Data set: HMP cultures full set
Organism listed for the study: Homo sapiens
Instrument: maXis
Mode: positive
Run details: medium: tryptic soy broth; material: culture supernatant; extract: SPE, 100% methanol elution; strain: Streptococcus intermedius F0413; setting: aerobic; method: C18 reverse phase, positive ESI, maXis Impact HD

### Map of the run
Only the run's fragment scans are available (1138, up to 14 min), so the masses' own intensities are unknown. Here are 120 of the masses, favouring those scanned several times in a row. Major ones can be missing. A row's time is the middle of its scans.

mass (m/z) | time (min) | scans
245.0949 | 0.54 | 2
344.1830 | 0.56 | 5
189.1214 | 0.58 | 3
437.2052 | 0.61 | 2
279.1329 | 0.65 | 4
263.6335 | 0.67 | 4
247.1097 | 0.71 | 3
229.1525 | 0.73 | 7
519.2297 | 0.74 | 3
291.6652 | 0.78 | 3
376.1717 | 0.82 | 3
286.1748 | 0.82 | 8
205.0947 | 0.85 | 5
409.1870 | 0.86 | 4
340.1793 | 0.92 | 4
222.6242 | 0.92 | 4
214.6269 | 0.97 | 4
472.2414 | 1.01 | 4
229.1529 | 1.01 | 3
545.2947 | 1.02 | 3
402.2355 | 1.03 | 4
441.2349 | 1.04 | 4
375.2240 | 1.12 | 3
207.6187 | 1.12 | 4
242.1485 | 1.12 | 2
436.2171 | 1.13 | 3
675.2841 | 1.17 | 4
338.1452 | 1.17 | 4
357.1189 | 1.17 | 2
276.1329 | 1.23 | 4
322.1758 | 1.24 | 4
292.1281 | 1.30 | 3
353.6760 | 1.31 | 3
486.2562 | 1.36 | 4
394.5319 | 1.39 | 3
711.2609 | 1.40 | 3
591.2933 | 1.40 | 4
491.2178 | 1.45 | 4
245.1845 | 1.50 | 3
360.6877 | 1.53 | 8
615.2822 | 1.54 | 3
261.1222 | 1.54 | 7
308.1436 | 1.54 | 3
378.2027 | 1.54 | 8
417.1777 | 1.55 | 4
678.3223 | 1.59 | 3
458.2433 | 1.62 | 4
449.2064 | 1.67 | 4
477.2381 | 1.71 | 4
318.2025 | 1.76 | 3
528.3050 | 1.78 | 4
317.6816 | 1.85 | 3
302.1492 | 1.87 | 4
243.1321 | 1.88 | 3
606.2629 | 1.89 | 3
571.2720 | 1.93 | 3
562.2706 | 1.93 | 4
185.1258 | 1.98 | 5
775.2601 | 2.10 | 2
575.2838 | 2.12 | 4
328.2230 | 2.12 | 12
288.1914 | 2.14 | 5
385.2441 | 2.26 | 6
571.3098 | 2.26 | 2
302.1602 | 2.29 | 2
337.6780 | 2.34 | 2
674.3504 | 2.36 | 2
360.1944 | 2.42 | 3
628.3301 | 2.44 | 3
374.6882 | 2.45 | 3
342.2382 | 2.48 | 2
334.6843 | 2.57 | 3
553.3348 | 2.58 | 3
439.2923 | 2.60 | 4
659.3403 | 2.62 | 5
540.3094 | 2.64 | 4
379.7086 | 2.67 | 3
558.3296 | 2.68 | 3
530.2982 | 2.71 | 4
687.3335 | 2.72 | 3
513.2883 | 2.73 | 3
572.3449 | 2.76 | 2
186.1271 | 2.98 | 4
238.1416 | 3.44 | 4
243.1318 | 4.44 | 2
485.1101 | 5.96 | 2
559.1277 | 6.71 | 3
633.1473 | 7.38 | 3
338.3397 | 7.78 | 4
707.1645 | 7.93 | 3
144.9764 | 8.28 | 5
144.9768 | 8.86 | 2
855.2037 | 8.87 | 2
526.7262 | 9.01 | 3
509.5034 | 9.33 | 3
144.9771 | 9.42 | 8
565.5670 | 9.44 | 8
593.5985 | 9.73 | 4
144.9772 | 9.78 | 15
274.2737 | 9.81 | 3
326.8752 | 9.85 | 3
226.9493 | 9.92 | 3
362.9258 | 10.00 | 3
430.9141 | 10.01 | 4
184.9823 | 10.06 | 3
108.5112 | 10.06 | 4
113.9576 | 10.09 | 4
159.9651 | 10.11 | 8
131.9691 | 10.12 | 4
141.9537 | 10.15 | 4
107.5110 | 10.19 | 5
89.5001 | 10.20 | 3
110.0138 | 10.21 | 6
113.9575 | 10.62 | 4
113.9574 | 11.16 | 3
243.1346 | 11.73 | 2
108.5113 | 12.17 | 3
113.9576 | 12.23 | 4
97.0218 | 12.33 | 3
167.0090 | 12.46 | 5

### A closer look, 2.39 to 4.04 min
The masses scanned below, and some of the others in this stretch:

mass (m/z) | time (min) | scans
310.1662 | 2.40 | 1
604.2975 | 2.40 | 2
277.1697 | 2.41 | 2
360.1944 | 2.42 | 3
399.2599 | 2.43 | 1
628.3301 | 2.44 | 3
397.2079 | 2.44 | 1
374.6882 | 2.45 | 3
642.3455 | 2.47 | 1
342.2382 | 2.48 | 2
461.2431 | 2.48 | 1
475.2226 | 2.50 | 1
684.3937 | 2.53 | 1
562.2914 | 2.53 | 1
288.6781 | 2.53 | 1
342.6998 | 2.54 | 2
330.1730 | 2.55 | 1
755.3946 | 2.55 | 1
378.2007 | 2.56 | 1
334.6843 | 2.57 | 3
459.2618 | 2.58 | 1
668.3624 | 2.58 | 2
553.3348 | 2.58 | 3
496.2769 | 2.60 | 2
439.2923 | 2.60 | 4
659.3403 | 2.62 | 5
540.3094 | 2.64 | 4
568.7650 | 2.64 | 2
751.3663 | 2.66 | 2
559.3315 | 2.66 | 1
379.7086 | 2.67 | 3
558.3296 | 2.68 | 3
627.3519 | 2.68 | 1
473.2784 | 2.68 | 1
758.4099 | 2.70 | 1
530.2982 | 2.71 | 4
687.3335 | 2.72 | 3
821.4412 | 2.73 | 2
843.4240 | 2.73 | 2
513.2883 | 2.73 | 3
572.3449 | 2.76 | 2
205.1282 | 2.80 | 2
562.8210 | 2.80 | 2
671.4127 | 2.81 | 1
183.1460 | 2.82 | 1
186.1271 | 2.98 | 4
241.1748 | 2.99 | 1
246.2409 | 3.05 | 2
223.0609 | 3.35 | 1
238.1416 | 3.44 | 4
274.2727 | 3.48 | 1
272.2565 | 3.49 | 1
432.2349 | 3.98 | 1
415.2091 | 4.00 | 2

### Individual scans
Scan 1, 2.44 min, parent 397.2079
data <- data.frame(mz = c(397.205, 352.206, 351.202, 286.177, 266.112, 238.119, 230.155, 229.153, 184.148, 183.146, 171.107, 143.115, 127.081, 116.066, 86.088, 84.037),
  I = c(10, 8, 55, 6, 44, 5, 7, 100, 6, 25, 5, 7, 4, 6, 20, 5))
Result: Likely formula C18H28N4O6 ([M+H]+, ion C18H29N4O6+). This scan alone may not settle the call. Confidence 0.71.
Peak formulas, by exact mass:
- m/z 397.205 C18H29N4O6+ precursor
- m/z 351.202 C17H27N4O4+
- m/z 266.112 C12H16N3O4+
- m/z 229.153 C11H21N2O3+

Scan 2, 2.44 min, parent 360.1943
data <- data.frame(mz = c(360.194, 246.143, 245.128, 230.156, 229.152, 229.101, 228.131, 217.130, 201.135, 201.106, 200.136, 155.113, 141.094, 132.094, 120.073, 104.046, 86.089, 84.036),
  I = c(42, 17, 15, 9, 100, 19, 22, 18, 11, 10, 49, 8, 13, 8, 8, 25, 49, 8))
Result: Tentative composition C16H30N3O4S+.

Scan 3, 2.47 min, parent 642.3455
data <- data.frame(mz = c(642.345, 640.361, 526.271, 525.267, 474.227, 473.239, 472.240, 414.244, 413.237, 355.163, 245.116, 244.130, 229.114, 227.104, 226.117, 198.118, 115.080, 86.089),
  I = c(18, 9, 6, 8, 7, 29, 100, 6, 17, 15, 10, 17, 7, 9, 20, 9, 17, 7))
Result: Likely formula C28H47N7O10 ([M+H]+, ion C28H48N7O10+). This scan alone may not settle the call. Confidence 0.87.
Peak formulas, by exact mass:
- m/z 642.345 C28H48N7O10+ precursor
- m/z 526.271 C25H40N3O9+
- m/z 474.227 C18H32N7O8+
- m/z 355.163 C17H25NO7+•
- m/z 245.116 C15H17O3+
- m/z 229.114 C5H17N4O6+
- m/z 227.104 C11H11N6+

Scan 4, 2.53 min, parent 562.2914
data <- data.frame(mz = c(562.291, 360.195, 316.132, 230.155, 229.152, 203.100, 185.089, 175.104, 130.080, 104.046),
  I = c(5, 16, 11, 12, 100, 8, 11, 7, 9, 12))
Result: Likely formula C24H43N5O8S ([M+H]+, ion C24H44N5O8S+). Confidence 0.90.
Peak formulas, by exact mass:
- m/z 562.291 C24H44N5O8S+ precursor
- m/z 360.195 C16H30N3O4S+
- m/z 316.132 C13H22N3O4S+

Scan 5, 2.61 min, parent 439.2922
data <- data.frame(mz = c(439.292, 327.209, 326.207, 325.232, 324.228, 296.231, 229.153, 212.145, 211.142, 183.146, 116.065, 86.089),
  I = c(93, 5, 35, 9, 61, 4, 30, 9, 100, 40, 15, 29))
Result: Composition C22H39N4O5+; not identified further. This scan alone may not settle the call.

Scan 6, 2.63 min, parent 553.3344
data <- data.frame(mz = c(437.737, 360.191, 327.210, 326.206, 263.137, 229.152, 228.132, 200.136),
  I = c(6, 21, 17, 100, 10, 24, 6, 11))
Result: [M+H]+ of C26H44N6O7; a weak lead is CCC(C)C(NC(=O)C(N)CC(N)=O)C(=O)N1CCCC1C(=O)N1CCCC1C(=O)NC(CC(C)C)C(=O)O or something close to it. Confidence 0.52.
Peak formulas, by exact mass:
- m/z 360.191 C19H26N3O4+
- m/z 326.206 C16H28N3O4+
Ranked candidates for C26H44N6O7 [M+H]+:
- CCC(C)C(NC(=O)C(N)CC(N)=O)C(=O)N1CCCC1C(=O)N1CCCC1C(=O)NC(CC(C)C)C(=O)O 36%
- CCC(C)C(NC(=O)C1CCCN1C(=O)C1CCCN1C(=O)C(NC(=O)C(N)CC(N)=O)C(C)CC)C(=O)O (in silico) 5%
- CC(C)CC(NC(=O)C1CCCN1C(=O)C1CCCN1C(=O)C(NC(=O)C(N)CCC(N)=O)C(C)C)C(=O)O (in silico) 3%
- none of these 56%

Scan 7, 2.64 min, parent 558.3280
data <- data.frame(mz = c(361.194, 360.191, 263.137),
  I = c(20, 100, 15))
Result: Likely CC(C)C(N)C(=O)NC(C(=O)N1CCCC1C(=O)N1CCCC1C(=O)NC(Cc1ccccc1)C(=O)O)C(C)C or a close isomer (C29H43N5O6, [M+H]+). Confidence 0.77. Class: Polypeptides.
Peak formulas, by exact mass:
- m/z 360.191 C19H26N3O4+

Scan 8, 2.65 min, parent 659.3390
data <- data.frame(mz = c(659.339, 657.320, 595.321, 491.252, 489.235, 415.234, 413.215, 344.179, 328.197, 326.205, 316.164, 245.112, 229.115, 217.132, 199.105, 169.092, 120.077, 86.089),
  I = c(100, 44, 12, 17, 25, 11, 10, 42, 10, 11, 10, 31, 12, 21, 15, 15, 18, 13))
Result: Tentative composition C32H47N6O9+. Confidence 0.56.
Peak formulas, by exact mass:
- m/z 659.339 C32H47N6O9+ precursor
- m/z 595.321 C31H43N6O6+
- m/z 326.205 C16H28N3O4+
- m/z 316.164 C17H22N3O3+
- m/z 245.112 C10H17N2O5+
- m/z 229.115 C8H15N5O3+•
- m/z 199.105 C7H13N5O2+•
- m/z 120.077 C3H10N3O2+
Ranked candidates for C32H46N6O9 [M+H]+:
- CC(NC(=O)C(N)C(C)C)C(=O)N1CCCC1C(=O)NC(Cc1ccccc1)C(=O)N1CCCC1C(=O)NC(CCC(=O)O)C(=O)O 7%
- CC(NC(=O)C1CCCN1)C(=O)NC(Cc1ccccc1)C(=O)N1CCCC1C(=O)NC(CCCCNC(=O)CCC(=O)O)C(=O)O (in silico) 5%
- none of these 88%

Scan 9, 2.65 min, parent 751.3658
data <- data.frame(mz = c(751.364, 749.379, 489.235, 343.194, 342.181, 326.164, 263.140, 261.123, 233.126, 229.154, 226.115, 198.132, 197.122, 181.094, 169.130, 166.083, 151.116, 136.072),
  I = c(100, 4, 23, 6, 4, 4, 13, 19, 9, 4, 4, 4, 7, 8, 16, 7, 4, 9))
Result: Tentative composition C38H51N6O10+. Confidence 0.76.
Peak formulas, by exact mass:
- m/z 751.364 C38H51N6O10+ precursor
- m/z 342.181 C19H24N3O3+
- m/z 263.140 C14H19N2O3+
- m/z 261.123 C14H17N2O3+
- m/z 229.154 C11H21N2O3+
- m/z 136.072 C3H10N3O3+
Ranked candidates for C38H50N6O10 [M+H]+:
- CC(C)C(NC(=O)C(N)Cc1ccc(O)cc1)C(=O)N1CCCC1C(=O)NC(CCC(=O)O)C(=O)N1CCCC1C(=O)NC(Cc1ccccc1)C(=O)O 15%
- CC(C)C(NC(=O)C1CCCN1C(=O)C(N)Cc1ccc(O)cc1)C(=O)NC(CCC(=O)O)C(=O)N1CCCC1C(=O)NC(Cc1ccccc1)C(=O)O 15%
- none of these 70%

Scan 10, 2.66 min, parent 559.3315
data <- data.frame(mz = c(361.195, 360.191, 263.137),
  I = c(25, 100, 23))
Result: Likely CC(C)C(N)C(=O)NC(C(=O)N1CCCC1C(=O)N1CCCC1C(=O)NC(Cc1ccccc1)C(=O)O)C(C)C or a close isomer (C29H43N5O6, [M+H]+). What was isolated is the M+1 isotope of that ion. Confidence 0.73.

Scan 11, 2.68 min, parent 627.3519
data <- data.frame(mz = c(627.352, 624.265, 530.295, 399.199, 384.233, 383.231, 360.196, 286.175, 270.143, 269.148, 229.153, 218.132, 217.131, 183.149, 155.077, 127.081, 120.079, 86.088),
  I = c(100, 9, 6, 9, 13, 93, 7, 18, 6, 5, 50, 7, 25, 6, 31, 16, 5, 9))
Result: [M+H]+ of C32H46N6O7; a weak lead is Isoleucine, L-prolyl-phenylalanyl-prolylglycyl-prolyl-, CCC(C)C(NC(=O)C1CCCN1C(=O)CNC(=O)C1CCCN1C(=O)C(Cc1ccccc1)NC(=O)C1CCCN1)C(=O)O or something close to it. Confidence 0.69.
Peak formulas, by exact mass:
- m/z 627.352 C32H47N6O7+ precursor
- m/z 530.295 C27H40N5O6+
- m/z 383.231 C23H31N2O3+
- m/z 360.196 C24H26NO2+
- m/z 286.175 C13H24N3O4+
- m/z 270.143 C12H20N3O4+
- m/z 269.148 C13H21N2O4+
- m/z 183.149 C10H19N2O+

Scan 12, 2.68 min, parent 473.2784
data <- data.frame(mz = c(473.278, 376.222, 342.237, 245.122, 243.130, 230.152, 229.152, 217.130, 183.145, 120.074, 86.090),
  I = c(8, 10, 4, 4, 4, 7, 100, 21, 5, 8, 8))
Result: Tentative composition C25H37N4O5+. This scan alone may not settle the call. Some main peaks are unassigned, so the spectrum may be mixed.

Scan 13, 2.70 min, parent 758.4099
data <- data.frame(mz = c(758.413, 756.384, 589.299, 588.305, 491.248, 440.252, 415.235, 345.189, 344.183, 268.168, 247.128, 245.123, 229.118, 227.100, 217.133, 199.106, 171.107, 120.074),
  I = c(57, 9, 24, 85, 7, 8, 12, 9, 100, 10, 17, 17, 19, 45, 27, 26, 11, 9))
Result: Likely formula C37H55N7O10 ([M+H]+, ion C37H56N7O10+). Confidence 0.85. Class: Carboxylic acids and derivatives.
Peak formulas, by exact mass:
- m/z 758.413 C37H56N7O10+ precursor
- m/z 245.123 C9H17N4O4+
- m/z 217.133 C13H17N2O+
- m/z 199.106 C9H15N2O3+
Ranked candidates for C37H55N7O10 [M+H]+:
- CC(NC(=O)C(N)C(C)C)C(=O)N1CCCC1C(=O)NC(Cc1ccccc1)C(=O)N1CCCC1C(=O)NC(CCC(=O)O)C(=O)NC(C(=O)O)C(C)C (in silico) 22%
- none of these 78%

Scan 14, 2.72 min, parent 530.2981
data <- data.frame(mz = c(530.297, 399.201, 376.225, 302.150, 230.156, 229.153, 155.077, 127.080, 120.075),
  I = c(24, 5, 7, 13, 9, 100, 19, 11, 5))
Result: Likely formula C27H39N5O6 ([M+H]+, ion C27H40N5O6+). Confidence 0.99.
Peak formulas, by exact mass:
- m/z 530.297 C27H40N5O6+ precursor
- m/z 399.201 C21H27N4O4+
- m/z 376.225 C25H30NO2+
- m/z 302.150 C16H20N3O3+
- m/z 229.153 C11H21N2O3+
Ranked candidates for C27H39N5O6 [M+H]+:
- CCC(C)C(NC(=O)C1CCCN1C(=O)C(Cc1ccccc1)NC(=O)C1CCCN1C(=O)CN)C(=O)O 45%
- CC(C)CC(NC(=O)C1CCCN1C(=O)C(Cc1ccccc1)NC(=O)C1CCCN1C(=O)CN)C(=O)O 14%
- none of these 41%

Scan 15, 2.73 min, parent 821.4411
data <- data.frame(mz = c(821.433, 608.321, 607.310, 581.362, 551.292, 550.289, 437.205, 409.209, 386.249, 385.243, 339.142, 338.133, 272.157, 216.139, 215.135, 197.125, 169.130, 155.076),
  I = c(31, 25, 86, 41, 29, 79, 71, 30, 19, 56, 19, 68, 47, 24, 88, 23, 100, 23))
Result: Likely formula C38H60N8O12 ([M+H]+, ion C38H61N8O12+). Confidence 0.90.
Peak formulas, by exact mass:
- m/z 821.433 C38H61N8O12+ precursor
- m/z 272.157 C7H22N5O6+
Ranked candidates for C38H60N8O12 [M+H]+:
- CC(C)CC(NC(=O)C(NC(=O)C1CCCN1C(=O)C(CCC(=O)O)NC(=O)C1CCC(=O)N1)C(C)C)C(=O)NCC(=O)N1CCCC1C(=O)NC(C(=O)O)C(C)C (in silico) 20%
- none of these 80%

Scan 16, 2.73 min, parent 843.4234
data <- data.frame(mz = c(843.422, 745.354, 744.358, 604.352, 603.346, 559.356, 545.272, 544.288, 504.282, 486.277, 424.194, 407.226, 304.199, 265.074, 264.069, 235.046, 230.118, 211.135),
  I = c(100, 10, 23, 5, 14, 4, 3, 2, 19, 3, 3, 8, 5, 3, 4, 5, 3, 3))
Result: Comes out with scan 15, and the two masses fit one molecule, C38H60N8O12, as [M+H]+ there and [M+Na]+ here. The ion is then C38H60N8NaO12+.
Peak formulas, by exact mass:
- m/z 843.422 C38H60N8NaO12+ precursor
- m/z 744.358 C35H50N7O11+
- m/z 230.118 C14H16NO2+
- m/z 211.135 C15H17N+•

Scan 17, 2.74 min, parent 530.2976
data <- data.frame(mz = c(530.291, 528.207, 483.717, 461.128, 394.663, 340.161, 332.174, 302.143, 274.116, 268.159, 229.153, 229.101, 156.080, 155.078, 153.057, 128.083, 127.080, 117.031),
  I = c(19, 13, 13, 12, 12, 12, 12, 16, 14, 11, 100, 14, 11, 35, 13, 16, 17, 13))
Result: Likely formula C27H39N5O6 ([M+H]+, ion C27H40N5O6+). This scan alone may not settle the call. Confidence 0.93.
Peak formulas, by exact mass:
- m/z 530.291 C27H40N5O6+ precursor
- m/z 340.161 C14H22N5O5+
- m/z 302.143 C11H20N5O5+
- m/z 274.116 C14H16N3O3+
- m/z 268.159 C8H22N5O5+
- m/z 229.101 C18H13+
- m/z 153.057 C11H7N+•
Ranked candidates for C27H39N5O6 [M+H]+:
- CCC(C)C(NC(=O)C1CCCN1C(=O)C(Cc1ccccc1)NC(=O)C1CCCN1C(=O)CN)C(=O)O 44%
- CC(C)CC(NC(=O)C1CCCN1C(=O)C(Cc1ccccc1)NC(=O)C1CCCN1C(=O)CN)C(=O)O 19%
- none of these 37%

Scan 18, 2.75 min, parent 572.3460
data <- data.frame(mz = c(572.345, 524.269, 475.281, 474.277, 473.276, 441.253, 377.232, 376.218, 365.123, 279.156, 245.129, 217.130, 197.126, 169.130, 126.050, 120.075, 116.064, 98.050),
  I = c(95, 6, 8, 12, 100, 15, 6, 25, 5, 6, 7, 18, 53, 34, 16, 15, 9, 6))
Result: Likely formula C30H45N5O6 ([M+H]+, ion C30H46N5O6+). Confidence 0.93.
Peak formulas, by exact mass:
- m/z 572.345 C30H46N5O6+ precursor
- m/z 473.276 C25H37N4O5+
- m/z 441.253 C29H33N2O2+
- m/z 376.218 C15H30N5O6+
- m/z 279.156 C11H23N2O6+
- m/z 245.129 C14H17N2O2+
- m/z 217.130 C8H17N4O3+
- m/z 197.126 C8H15N5O+•
- m/z 120.075 C3H10N3O2+
Ranked candidates for C30H45N5O6 [M+H]+:
- CC(C)CC(NC(=O)C(Cc1ccccc1)NC(=O)C1CCCN1C(=O)C1CCCN1C(=O)C(N)C(C)C)C(=O)O 45%
- CCC(C)C(NC(=O)C(Cc1ccccc1)NC(=O)C1CCCN1C(=O)C1CCCN1C(=O)C(N)C(C)C)C(=O)O (in silico) 4%
- none of these 51%

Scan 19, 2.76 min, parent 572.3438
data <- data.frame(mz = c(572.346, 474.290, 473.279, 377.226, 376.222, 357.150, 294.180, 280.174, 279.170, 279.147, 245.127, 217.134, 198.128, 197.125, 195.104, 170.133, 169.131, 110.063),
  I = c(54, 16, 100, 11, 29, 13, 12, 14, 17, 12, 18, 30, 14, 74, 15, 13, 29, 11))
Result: Tentative composition C30H46N5O6+. Confidence 0.63.
Peak formulas, by exact mass:
- m/z 572.346 C30H46N5O6+ precursor
- m/z 376.222 C20H30N3O4+
- m/z 294.180 C15H24N3O3+
- m/z 279.170 C15H23N2O3+
- m/z 245.127 C14H17N2O2+
- m/z 217.134 C13H17N2O+
- m/z 197.125 C5H17N4O4+
- m/z 195.104 C14H13N+•
Ranked candidates for C30H45N5O6 [M+H]+:
- CC(C)CC(NC(=O)C(Cc1ccccc1)NC(=O)C1CCCN1C(=O)C1CCCN1C(=O)C(N)C(C)C)C(=O)O 15%
- CC(C)CC(NC(=O)C(Cc1ccccc1)NC(=O)C1CCCN1C(=O)C(NC(=O)C1CCCN1)C(C)C)C(=O)O (in silico) 4%
- none of these 81%

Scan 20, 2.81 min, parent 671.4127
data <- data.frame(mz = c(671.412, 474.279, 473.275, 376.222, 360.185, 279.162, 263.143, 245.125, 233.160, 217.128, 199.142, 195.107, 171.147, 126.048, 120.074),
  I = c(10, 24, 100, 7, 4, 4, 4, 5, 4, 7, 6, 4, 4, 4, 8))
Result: [M+H]+ of C35H54N6O7; a weak lead is CC(C)CC(NC(=O)C(Cc1ccccc1)NC(=O)C1CCCN1C(=O)C1CCCN1C(=O)C(NC(=O)C(N)C(C)C)C(C)C)C(=O)O or something close to it. Confidence 0.54.
Peak formulas, by exact mass:
- m/z 671.412 C35H55N6O7+ precursor
- m/z 473.275 C25H37N4O5+
- m/z 376.222 C20H30N3O4+
- m/z 360.185 C14H26N5O6+
- m/z 233.160 C9H21N4O3+
- m/z 217.128 C8H17N4O3+
- m/z 195.107 C5H15N4O4+

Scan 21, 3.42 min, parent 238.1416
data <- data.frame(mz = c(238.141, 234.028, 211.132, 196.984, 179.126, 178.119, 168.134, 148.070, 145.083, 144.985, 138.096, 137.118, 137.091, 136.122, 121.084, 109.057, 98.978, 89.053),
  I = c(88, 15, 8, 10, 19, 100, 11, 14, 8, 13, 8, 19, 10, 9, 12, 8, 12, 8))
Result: Composition C13H20NO3+; not identified further. This scan alone may not settle the call. Some main peaks are unassigned, so the spectrum may be mixed.

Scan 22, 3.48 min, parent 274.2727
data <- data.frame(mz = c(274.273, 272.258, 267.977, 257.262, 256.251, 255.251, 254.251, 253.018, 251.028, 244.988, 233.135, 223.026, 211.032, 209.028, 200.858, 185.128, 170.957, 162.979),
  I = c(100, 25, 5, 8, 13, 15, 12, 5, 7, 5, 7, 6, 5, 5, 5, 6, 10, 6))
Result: Tentative composition C16H36NO2+. This scan alone may not settle the call.

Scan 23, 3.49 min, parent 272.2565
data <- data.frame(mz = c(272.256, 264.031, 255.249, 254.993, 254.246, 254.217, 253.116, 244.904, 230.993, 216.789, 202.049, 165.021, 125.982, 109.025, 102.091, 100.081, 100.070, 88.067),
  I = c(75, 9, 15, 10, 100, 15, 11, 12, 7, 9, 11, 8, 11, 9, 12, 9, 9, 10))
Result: Likely formula C16H33NO2 ([M+H]+, ion C16H34NO2+). This scan alone may not settle the call. Confidence 0.77.
Peak formulas, by exact mass:
- m/z 272.256 C16H34NO2+ precursor
- m/z 254.246 C16H32NO+
- m/z 102.091 C5H12NO+

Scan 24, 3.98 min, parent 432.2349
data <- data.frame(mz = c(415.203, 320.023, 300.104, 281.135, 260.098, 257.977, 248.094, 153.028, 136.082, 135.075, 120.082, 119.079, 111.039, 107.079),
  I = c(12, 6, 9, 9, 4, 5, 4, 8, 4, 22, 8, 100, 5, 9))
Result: Tentative composition C24H34NO6+. This scan alone may not settle the call.

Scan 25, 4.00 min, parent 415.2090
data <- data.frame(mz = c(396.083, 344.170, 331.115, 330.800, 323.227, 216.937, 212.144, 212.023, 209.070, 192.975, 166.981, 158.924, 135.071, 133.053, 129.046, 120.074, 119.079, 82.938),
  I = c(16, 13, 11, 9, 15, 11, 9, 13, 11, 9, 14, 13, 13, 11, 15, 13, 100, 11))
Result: Tentative composition C24H31O6+. This scan alone may not settle the call. Some main peaks are unassigned, so the spectrum may be mixed.

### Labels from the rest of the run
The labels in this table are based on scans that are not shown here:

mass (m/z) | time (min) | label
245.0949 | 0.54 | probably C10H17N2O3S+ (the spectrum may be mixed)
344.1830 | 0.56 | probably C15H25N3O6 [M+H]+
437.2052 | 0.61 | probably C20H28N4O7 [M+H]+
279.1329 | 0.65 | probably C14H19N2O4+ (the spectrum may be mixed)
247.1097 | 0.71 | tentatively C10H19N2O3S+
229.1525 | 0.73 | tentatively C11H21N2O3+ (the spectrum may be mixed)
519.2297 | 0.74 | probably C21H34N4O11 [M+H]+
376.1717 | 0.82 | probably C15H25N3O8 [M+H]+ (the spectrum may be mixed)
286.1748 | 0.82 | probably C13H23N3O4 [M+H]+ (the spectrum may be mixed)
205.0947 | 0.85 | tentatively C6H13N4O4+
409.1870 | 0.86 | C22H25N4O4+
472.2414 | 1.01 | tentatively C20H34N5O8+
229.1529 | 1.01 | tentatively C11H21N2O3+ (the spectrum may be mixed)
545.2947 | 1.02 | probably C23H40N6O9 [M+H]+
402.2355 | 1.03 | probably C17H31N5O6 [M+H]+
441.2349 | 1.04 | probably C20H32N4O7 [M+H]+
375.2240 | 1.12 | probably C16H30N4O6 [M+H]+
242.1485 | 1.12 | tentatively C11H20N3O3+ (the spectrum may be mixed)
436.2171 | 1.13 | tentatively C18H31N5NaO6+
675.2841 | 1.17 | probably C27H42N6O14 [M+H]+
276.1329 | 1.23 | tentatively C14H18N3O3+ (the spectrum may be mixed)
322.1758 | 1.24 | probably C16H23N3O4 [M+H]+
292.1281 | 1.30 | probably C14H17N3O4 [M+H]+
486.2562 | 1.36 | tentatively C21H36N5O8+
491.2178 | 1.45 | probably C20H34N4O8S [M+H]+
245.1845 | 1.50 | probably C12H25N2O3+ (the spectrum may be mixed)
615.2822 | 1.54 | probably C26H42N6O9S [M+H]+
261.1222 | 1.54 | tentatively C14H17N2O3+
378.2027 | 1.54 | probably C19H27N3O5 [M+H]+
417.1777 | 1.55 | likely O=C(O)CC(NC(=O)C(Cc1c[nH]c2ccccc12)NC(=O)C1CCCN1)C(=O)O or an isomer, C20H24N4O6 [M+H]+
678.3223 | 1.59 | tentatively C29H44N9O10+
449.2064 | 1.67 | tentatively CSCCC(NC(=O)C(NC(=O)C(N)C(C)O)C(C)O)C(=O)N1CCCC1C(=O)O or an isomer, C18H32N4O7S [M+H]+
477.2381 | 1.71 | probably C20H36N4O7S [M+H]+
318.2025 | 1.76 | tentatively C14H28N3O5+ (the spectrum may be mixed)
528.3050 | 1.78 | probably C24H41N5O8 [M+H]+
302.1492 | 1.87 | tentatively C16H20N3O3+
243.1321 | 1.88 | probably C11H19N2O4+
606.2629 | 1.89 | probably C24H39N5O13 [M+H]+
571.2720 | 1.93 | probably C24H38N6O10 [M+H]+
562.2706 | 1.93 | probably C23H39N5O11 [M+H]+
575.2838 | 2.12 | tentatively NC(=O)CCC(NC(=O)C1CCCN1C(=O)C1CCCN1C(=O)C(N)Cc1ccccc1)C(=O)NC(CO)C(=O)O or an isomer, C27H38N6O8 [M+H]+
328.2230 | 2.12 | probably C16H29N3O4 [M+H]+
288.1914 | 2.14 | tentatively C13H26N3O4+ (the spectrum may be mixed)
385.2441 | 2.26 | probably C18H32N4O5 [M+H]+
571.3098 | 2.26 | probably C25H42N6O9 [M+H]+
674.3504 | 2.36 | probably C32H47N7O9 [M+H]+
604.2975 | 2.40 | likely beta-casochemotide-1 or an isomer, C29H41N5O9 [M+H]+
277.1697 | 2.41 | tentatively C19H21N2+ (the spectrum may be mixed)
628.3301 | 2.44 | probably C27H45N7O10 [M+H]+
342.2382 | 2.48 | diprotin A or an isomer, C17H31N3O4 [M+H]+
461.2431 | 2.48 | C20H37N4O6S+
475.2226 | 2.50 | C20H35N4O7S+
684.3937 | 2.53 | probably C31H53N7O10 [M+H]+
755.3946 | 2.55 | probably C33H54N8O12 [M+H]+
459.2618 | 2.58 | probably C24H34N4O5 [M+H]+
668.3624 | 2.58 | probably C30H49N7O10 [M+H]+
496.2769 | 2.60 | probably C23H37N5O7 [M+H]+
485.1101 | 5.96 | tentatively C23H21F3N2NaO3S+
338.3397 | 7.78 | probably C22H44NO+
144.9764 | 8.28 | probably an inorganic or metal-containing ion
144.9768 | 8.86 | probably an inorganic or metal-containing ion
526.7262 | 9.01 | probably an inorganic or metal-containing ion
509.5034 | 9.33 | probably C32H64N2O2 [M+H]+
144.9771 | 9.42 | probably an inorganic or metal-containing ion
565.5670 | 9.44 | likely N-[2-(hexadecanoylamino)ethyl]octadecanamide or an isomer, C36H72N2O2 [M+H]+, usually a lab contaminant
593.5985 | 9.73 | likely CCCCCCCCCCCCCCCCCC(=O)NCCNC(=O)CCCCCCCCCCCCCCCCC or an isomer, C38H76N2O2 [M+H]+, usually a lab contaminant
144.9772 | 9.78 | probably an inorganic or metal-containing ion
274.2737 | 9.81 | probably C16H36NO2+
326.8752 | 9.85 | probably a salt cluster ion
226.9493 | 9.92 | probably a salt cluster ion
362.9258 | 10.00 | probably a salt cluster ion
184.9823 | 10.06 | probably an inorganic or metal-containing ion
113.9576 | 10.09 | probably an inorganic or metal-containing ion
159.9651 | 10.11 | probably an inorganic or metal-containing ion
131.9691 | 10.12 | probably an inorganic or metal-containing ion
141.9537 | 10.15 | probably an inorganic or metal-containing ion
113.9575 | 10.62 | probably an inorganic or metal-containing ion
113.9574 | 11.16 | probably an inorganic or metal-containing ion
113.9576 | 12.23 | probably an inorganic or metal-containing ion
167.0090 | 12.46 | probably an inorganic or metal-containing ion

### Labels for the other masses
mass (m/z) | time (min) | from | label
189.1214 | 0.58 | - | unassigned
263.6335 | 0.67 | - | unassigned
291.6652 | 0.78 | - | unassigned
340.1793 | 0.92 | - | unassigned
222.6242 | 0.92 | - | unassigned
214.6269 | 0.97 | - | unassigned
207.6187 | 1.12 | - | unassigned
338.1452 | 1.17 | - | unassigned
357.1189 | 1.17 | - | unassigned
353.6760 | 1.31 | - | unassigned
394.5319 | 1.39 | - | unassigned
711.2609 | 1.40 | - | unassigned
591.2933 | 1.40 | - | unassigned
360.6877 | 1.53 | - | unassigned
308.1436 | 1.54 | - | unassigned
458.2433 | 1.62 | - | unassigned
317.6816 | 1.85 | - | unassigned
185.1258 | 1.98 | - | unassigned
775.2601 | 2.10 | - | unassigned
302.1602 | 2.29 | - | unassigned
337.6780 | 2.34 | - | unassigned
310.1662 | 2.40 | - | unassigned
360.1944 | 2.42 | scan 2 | tentatively C16H30N3O4S+
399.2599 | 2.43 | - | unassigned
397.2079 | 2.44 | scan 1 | probably C18H28N4O6 [M+H]+
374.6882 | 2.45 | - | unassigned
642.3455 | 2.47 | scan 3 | probably C28H47N7O10 [M+H]+
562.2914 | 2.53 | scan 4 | probably C24H43N5O8S [M+H]+
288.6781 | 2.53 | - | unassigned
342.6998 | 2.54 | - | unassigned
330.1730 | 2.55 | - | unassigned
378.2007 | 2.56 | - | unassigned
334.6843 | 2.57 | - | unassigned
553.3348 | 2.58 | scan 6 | tentatively CCC(C)C(NC(=O)C(N)CC(N)=O)C(=O)N1CCCC1C(=O)N1CCCC1C(=O)NC(CC(C)C)C(=O)O or an isomer, C26H44N6O7 [M+H]+
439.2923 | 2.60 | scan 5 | probably C22H39N4O5+
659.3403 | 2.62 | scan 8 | tentatively C32H47N6O9+
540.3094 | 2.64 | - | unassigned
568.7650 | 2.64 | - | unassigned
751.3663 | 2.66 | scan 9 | tentatively C38H51N6O10+
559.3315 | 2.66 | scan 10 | perhaps an isotope peak of C29H44N5O6+
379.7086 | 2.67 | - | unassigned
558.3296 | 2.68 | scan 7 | likely CC(C)C(N)C(=O)NC(C(=O)N1CCCC1C(=O)N1CCCC1C(=O)NC(Cc1ccccc1)C(=O)O)C(C)C or an isomer, C29H43N5O6 [M+H]+
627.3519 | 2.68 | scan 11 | tentatively Isoleucine, L-prolyl-phenylalanyl-prolylglycyl-prolyl- or an isomer, C32H46N6O7 [M+H]+
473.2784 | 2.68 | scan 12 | tentatively C25H37N4O5+ (the spectrum may be mixed)
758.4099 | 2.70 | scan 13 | probably C37H55N7O10 [M+H]+
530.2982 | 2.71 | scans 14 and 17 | probably C27H39N5O6 [M+H]+
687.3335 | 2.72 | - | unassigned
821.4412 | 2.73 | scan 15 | probably C38H60N8O12 [M+H]+
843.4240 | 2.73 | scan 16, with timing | probably [M+Na]+ of the molecule that gives 821.4412 (C38H60N8O12)
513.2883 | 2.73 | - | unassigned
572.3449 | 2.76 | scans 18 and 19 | probably C30H45N5O6 [M+H]+
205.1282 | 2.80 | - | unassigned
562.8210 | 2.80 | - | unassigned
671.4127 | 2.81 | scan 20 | tentatively CC(C)CC(NC(=O)C(Cc1ccccc1)NC(=O)C1CCCN1C(=O)C1CCCN1C(=O)C(NC(=O)C(N)C(C)C)C(C)C)C(=O)O or an isomer, C35H54N6O7 [M+H]+
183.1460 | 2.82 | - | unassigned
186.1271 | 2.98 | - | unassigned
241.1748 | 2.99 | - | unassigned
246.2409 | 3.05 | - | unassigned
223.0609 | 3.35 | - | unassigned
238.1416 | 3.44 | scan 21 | probably C13H20NO3+ (the spectrum may be mixed)
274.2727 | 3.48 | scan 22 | tentatively C16H36NO2+
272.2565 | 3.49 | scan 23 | probably C16H33NO2 [M+H]+
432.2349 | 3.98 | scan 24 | tentatively C24H34NO6+
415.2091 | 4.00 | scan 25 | tentatively C24H31O6+ (the spectrum may be mixed)
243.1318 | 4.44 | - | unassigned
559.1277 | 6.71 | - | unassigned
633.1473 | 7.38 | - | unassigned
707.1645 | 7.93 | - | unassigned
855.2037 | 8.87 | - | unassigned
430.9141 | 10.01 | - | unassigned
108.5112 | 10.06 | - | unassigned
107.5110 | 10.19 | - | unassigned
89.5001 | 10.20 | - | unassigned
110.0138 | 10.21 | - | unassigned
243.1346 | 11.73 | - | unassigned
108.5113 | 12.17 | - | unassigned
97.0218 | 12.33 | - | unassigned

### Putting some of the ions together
- At 2.73 min, 2 masses probably come from one molecule, C38H60N8O12: 821.4412 [M+H]+ and 843.4240 [M+Na]+.